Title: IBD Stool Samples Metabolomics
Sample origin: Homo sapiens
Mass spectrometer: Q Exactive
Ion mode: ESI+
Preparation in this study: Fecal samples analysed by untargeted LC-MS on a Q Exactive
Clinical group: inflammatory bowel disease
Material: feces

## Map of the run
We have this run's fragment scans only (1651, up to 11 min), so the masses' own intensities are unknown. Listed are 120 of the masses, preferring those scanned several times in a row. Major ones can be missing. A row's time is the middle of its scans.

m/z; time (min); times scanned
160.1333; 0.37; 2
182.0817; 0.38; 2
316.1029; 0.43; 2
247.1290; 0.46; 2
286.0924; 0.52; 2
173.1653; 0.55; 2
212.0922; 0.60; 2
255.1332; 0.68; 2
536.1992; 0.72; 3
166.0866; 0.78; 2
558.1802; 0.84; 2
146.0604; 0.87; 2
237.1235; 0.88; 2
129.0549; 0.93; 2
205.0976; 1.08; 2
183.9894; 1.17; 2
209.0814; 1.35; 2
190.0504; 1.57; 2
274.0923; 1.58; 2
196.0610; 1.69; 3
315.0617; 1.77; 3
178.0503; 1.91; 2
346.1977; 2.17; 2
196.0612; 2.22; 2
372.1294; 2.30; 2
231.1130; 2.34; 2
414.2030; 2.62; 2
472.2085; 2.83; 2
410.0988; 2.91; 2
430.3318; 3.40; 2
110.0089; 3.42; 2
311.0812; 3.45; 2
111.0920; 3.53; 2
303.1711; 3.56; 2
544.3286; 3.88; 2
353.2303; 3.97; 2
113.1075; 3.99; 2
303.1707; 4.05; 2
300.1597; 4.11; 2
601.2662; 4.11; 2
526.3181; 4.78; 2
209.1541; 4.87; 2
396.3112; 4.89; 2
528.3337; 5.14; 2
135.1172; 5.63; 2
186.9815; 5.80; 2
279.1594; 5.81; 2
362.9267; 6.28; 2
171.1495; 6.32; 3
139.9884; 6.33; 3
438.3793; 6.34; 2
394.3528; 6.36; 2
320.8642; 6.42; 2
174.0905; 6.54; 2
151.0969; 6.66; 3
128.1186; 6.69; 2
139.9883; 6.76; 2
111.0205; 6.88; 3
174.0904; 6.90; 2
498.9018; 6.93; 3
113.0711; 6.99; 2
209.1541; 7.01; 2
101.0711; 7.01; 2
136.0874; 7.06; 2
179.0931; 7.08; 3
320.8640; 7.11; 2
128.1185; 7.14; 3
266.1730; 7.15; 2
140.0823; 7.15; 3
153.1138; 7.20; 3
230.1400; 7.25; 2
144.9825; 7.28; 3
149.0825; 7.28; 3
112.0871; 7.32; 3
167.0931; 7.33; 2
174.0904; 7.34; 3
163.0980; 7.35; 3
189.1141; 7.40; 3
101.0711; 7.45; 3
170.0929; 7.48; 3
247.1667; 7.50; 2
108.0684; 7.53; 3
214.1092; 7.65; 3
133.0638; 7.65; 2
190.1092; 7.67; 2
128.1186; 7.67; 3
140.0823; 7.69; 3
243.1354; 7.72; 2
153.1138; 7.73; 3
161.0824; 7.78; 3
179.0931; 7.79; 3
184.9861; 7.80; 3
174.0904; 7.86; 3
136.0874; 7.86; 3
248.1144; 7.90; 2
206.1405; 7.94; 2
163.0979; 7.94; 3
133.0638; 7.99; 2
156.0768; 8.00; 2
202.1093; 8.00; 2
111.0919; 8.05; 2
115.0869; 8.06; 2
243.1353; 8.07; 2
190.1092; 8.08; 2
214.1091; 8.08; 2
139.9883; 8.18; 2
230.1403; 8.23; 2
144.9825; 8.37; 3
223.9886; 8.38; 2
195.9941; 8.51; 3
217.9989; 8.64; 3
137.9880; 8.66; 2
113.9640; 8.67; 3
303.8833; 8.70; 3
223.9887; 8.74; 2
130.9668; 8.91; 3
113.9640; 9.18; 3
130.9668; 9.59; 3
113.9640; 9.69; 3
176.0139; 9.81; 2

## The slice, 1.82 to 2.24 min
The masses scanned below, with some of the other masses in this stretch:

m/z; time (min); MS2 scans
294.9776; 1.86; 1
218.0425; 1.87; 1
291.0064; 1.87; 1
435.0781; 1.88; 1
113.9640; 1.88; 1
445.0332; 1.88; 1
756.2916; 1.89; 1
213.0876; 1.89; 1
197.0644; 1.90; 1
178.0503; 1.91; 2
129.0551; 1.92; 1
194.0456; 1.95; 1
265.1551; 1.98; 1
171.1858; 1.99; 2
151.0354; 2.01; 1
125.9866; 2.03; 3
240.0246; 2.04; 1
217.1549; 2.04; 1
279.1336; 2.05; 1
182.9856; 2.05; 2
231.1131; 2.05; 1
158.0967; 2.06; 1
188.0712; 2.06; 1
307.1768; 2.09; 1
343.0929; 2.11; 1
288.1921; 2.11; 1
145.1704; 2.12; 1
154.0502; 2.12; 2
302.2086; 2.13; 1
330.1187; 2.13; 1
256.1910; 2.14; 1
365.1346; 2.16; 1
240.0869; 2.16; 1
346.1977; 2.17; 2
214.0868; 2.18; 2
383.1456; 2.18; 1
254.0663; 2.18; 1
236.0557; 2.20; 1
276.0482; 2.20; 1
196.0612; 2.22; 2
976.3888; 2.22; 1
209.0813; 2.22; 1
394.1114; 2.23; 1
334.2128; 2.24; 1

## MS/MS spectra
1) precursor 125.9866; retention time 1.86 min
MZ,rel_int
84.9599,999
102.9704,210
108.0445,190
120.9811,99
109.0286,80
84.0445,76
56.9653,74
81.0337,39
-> Probably not a sample metabolite as such: calcium adduct ion, CaC3H4NO2+.

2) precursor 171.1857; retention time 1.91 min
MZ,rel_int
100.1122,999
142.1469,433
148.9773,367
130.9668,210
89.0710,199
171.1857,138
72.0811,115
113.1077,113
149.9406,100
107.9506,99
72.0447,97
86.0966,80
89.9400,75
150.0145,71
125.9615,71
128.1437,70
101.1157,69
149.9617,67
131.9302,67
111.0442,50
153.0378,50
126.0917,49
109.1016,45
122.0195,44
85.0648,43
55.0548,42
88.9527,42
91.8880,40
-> C10H23N2+; most likely C10H22N2 as [M+H]+. No structure assigned.
Ranked candidates for C10H22N2 [M+H]+:
- N,N,N',N'-tetraethylethene-1,2-diamine, CCN(C=CN(CC)CC)CC 0.17
- something else 0.83
Peak assignments:
- 55.0548 C4H7+
- 72.0811 C4H10N+
- 86.0966 C5H12N+
- 100.1122 C6H14N+
- 113.1077 C6H13N2+
- 128.1437 C8H18N+
- 171.1857 C10H23N2+ precursor

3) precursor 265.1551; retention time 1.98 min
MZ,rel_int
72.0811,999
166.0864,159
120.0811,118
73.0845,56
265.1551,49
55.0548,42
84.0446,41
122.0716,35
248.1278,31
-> Neutral formula C14H20N2O3 ([M+H]+); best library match Valylphenylalanine, SMILES C(Cc1ccccc1)(NC(=O)C(N)C(C)C)C(=O)O. Belongs to Organic acids and derivatives > Carboxylic acids and derivatives.
Peak assignments:
- 55.0548 C4H7+
- 72.0811 C4H10N+ valine immonium
- 120.0811 C8H10N+ phenylalanine immonium
- 166.0864 C9H12NO2+ (*NC(Cc1ccccc1)C(=O)O)
- 265.1551 C14H21N2O3+ precursor

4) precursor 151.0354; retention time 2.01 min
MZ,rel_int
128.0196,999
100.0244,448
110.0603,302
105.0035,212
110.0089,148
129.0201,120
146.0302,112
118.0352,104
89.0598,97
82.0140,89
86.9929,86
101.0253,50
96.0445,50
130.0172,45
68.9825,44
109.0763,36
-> Probably not a sample metabolite as such: magnesium adduct ion, MgC5H7N2O2+. A better scan would help confirm this.

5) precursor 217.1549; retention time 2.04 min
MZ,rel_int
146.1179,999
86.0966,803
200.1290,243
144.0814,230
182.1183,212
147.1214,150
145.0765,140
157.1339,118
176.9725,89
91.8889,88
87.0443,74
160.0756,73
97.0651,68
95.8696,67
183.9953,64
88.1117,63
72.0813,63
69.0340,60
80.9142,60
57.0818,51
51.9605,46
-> C10H21N2O3+; most likely C10H20N2O3 as [M+H]+. No structure assigned. Class: Carboxylic acids and derivatives.
Ranked candidates for C10H20N2O3 [M+H]+:
- COC(=O)C(CC(C)C)NC(=O)C(C)N (in silico) 0.07
- CCC(C)C(NC(=O)C(C)N)C(=O)OC (in silico) 0.03
- something else 0.90
Peak assignments:
- 69.0340 C4H5O+
- 72.0813 C4H10N+
- 86.0966 C5H12N+
- 87.0443 C4H7O2+
- 88.1117 C5H14N+
- 97.0651 C6H9O+
- 146.1179 C7H16NO2+
- 157.1339 C8H17N2O+
- 182.1183 C10H16NO2+
- 200.1290 C10H18NO3+

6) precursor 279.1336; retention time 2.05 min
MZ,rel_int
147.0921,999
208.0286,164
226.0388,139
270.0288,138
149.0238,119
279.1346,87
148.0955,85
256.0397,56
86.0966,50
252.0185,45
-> Tentatively alpha-ribazole, Cc1cc2ncn(C3OC(CO)C(O)C3O)c2cc1C (C14H18N2O4, [M+H]+).
Ranked candidates for C14H18N2O4 [M+H]+:
- alpha-ribazole, Cc1cc2ncn(C3OC(CO)C(O)C3O)c2cc1C 0.59
- something else 0.41
Peak assignments:
- 86.0966 C5H12N+
- 147.0921 C9H11N2+
- 149.0238 C8H5O3+
- 279.1346 C14H19N2O4+ precursor

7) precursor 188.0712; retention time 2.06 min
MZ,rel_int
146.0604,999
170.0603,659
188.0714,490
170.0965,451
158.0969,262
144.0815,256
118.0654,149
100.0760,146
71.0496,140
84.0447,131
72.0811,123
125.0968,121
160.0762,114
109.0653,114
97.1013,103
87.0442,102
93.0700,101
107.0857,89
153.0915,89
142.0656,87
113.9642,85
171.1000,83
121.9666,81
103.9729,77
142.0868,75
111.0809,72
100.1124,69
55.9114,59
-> Composition C11H10NO2+; not identified further. Possibly formed in the source.
Peak assignments:
- 84.0447 C4H6NO+
- 118.0654 C8H8N+
- 142.0656 C10H8N+
- 144.0815 C10H10N+
- 146.0604 C9H8NO+
- 160.0762 C10H10NO+
- 170.0603 C11H8NO+
- 188.0714 C11H10NO2+ precursor

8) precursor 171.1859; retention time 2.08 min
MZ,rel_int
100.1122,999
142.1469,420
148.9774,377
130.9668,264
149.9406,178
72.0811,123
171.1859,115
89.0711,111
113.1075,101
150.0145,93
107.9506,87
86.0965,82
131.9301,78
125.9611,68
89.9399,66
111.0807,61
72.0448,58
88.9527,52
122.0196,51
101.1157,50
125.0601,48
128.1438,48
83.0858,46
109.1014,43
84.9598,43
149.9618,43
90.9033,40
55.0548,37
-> C10H23N2+; most likely C10H22N2 as [M+H]+. No structure assigned.
Ranked candidates for C10H22N2 [M+H]+:
- N,N,N',N'-tetraethylethene-1,2-diamine, CCN(C=CN(CC)CC)CC 0.17
- something else 0.83
Peak assignments:
- 72.0811 C4H10N+
- 83.0858 C6H11+
- 86.0965 C5H12N+
- 100.1122 C6H14N+
- 113.1075 C6H13N2+
- 128.1438 C8H18N+
- 171.1859 C10H23N2+ precursor

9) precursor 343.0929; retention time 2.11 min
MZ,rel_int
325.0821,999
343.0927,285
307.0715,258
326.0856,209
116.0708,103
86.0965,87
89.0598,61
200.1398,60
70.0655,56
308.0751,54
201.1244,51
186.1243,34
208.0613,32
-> Composition C17H15N2O6+; not identified further.
Peak assignments:
- 70.0655 C4H8N+
- 307.0715 C17H11N2O4+
- 325.0821 C17H13N2O5+
- 343.0927 C17H15N2O6+ precursor

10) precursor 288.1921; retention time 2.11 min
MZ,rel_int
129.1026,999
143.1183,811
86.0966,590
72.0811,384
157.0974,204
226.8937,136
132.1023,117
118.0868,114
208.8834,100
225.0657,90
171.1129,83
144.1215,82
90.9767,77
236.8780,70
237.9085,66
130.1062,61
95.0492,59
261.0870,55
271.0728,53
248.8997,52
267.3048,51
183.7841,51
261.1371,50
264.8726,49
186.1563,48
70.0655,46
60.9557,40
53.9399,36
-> C13H26N3O4+; most likely C13H25N3O4 as [M+H]+. No structure assigned. Class: Carboxylic acids and derivatives.
Ranked candidates for C13H25N3O4 [M+H]+:
- Gly-Val-Leu, CC(C)CC(NC(=O)C(NC(=O)CN)C(C)C)C(=O)O 0.31
- Gly-Val-Ile, CCC(C)C(NC(=O)C(NC(=O)CN)C(C)C)C(=O)O 0.07
- something else 0.62
Peak assignments:
- 70.0655 C4H8N+
- 72.0811 C4H10N+
- 86.0966 C5H12N+
- 95.0492 C6H7O+
- 118.0868 C5H12NO2+
- 129.1026 C6H13N2O+
- 132.1023 C6H14NO2+
- 143.1183 C7H15N2O+
- 157.0974 C7H13N2O2+
- 171.1129 C8H15N2O2+

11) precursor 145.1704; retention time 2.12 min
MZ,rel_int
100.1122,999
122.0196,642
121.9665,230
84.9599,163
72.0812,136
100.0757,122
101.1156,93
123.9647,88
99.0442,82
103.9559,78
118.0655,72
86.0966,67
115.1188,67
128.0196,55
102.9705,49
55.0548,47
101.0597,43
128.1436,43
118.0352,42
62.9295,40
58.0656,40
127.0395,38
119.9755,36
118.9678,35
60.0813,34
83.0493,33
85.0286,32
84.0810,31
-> C8H21N2+; most likely C8H20N2 as [M+H]+. No structure assigned.

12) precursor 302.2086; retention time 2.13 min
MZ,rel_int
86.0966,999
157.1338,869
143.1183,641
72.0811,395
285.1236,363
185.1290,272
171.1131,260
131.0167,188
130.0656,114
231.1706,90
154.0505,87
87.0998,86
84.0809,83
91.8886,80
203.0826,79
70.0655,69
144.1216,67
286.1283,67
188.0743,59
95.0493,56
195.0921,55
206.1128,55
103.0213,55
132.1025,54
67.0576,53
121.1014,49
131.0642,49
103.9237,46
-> C14H28N3O4+; most likely C14H27N3O4 as [M+H]+. No structure assigned.
Ranked candidates for C14H27N3O4 [M+H]+:
- Ala-Val-Ile, CCC(C)C(NC(=O)C(NC(=O)C(C)N)C(C)C)C(=O)O 0.16
- Ala-Val-Leu, CC(C)CC(NC(=O)C(NC(=O)C(C)N)C(C)C)C(=O)O 0.12
- something else 0.72
Peak assignments:
- 70.0655 C4H8N+
- 72.0811 C4H10N+
- 84.0809 C5H10N+
- 86.0966 C5H12N+
- 95.0493 C6H7O+
- 121.1014 C9H13+
- 130.0656 C9H8N+
- 132.1025 C6H14NO2+
- 143.1183 C7H15N2O+
- 154.0505 C7H8NO3+
- 157.1338 C8H17N2O+
- 171.1131 C8H15N2O2+
- 185.1290 C9H17N2O2+
- 231.1706 C11H23N2O3+

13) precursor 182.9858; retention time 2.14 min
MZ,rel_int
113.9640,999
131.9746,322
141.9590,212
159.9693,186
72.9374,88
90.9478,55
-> Likely inorganic or metal-containing ion.

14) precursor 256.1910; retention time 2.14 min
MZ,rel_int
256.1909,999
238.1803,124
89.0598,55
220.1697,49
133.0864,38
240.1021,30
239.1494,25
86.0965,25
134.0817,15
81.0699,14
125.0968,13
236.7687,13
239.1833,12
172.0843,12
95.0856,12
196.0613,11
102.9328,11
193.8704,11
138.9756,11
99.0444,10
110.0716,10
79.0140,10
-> Composition C14H26NO3+; not identified further.
Peak assignments:
- 81.0699 C6H9+
- 86.0965 C5H12N+
- 95.0856 C7H11+
- 99.0444 C5H7O2+
- 125.0968 C8H13O+
- 134.0817 C5H12NO3+
- 220.1697 C14H22NO+
- 238.1803 C14H24NO2+
- 256.1909 C14H26NO3+ precursor

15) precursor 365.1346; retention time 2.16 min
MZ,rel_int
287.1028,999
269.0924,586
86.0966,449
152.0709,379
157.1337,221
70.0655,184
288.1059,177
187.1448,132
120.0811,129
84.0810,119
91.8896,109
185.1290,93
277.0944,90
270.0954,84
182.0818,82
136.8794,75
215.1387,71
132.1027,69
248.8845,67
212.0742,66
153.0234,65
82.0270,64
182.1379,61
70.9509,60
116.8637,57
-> Candidate ion formulas, none certain: C17H21N2O7+ 0.71. The first would be C17H20N2O7 as [M+H]+. If C17H21N2O7+: assigned ions: 287.1028 C15H15N2O4+, 269.0924 C15H13N2O3+, 185.1290 C9H17N2O2+, 182.0818 C9H12NO3+, 152.0709 C8H10NO2+, 132.1027 C6H14NO2+, 120.0811 C8H10N+, 86.0966 C5H12N+, 84.0810 C5H10N+, 70.0655 C4H8N+.

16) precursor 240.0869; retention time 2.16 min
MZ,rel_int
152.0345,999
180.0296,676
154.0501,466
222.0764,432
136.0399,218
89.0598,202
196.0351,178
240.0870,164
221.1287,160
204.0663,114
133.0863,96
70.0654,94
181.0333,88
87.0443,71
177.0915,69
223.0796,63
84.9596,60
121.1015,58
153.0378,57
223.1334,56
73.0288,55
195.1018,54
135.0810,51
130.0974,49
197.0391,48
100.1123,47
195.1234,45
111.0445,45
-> C11H14NO5+; most likely C11H13NO5 as [M+H]+. No structure assigned. Class: Benzene and substituted derivatives.
Ranked candidates for C11H13NO5 [M+H]+:
- CC(O)CC(=O)Nc1ccc(O)c(C(=O)O)c1 (in silico) 0.08
- O=C(CCCO)Nc1ccc(O)c(C(=O)O)c1 (in silico) 0.07
- something else 0.85
Peak assignments:
- 70.0654 C4H8N+
- 73.0288 C3H5O2+
- 87.0443 C4H7O2+
- 89.0598 C4H9O2+
- 111.0445 C6H7O2+
- 121.1015 C9H13+
- 135.0810 C9H11O+
- 136.0399 C7H6NO2+
- 152.0345 C7H6NO3+
- 154.0501 C7H8NO3+
- 180.0296 C8H6NO4+
- 204.0663 C11H10NO3+
- 222.0764 C11H12NO4+
- 240.0870 C11H14NO5+ precursor

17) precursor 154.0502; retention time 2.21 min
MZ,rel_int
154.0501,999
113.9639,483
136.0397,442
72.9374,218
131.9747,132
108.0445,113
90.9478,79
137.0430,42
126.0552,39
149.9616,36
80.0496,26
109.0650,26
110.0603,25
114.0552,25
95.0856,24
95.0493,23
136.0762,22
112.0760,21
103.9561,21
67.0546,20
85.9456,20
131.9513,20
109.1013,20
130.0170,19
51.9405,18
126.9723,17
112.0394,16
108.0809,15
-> Composition C7H8NO3+; not identified further. Possibly formed in the source.

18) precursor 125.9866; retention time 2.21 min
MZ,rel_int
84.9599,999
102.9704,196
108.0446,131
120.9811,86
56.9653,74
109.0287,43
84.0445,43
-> Probably not a sample metabolite as such: calcium adduct ion, CaC3H4NO2+.

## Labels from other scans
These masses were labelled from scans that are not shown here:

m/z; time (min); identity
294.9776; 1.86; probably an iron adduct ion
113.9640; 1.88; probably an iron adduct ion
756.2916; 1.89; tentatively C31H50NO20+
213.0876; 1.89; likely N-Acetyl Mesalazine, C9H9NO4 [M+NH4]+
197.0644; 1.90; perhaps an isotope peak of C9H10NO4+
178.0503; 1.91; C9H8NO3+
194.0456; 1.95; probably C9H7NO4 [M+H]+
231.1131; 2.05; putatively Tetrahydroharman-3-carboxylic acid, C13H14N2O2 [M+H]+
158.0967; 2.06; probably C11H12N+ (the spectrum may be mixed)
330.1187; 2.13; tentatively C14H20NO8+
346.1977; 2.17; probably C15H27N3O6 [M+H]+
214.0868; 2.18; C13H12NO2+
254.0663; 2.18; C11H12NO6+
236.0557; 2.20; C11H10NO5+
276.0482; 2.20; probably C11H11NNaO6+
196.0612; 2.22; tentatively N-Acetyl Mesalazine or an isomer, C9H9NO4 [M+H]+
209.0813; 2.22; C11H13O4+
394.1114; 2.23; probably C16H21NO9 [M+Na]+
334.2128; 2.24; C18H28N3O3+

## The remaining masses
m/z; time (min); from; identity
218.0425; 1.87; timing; probably [M+Na]+ of the molecule that gives 213.0876 (likely N-Acetyl Mesalazine)
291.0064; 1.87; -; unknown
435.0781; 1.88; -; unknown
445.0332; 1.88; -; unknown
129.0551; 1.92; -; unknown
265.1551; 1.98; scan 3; putatively Valylphenylalanine, C14H20N2O3 [M+H]+
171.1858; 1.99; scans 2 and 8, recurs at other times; probably C10H22N2 [M+H]+ (perhaps background, or a peak's tail)
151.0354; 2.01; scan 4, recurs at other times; probably a magnesium adduct ion (perhaps background, or a peak's tail)
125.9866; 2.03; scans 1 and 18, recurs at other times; probably a calcium adduct ion (perhaps background, or a peak's tail)
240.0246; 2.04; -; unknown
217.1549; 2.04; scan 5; probably C10H20N2O3 [M+H]+
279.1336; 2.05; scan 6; tentatively alpha-ribazole, C14H18N2O4 [M+H]+
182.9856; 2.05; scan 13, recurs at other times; probably an inorganic or metal-containing ion (perhaps background, or a peak's tail)
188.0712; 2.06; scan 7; C11H10NO2+
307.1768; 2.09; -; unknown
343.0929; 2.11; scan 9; C17H15N2O6+
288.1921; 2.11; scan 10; probably C13H25N3O4 [M+H]+
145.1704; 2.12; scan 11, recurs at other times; probably C8H20N2 [M+H]+ (perhaps background, or a peak's tail)
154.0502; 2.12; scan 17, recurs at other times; probably C7H8NO3+ (perhaps background, or a peak's tail)
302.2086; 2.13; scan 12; probably C14H27N3O4 [M+H]+
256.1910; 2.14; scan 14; C14H26NO3+
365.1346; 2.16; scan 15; unknown
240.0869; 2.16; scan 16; probably C11H13NO5 [M+H]+
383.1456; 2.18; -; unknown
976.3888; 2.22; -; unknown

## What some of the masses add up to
- At 1.89 min, 2 masses probably come from one molecule, likely N-Acetyl Mesalazine (C9H9NO4): 213.0876 [M+NH4]+ and 218.0425 [M+Na]+.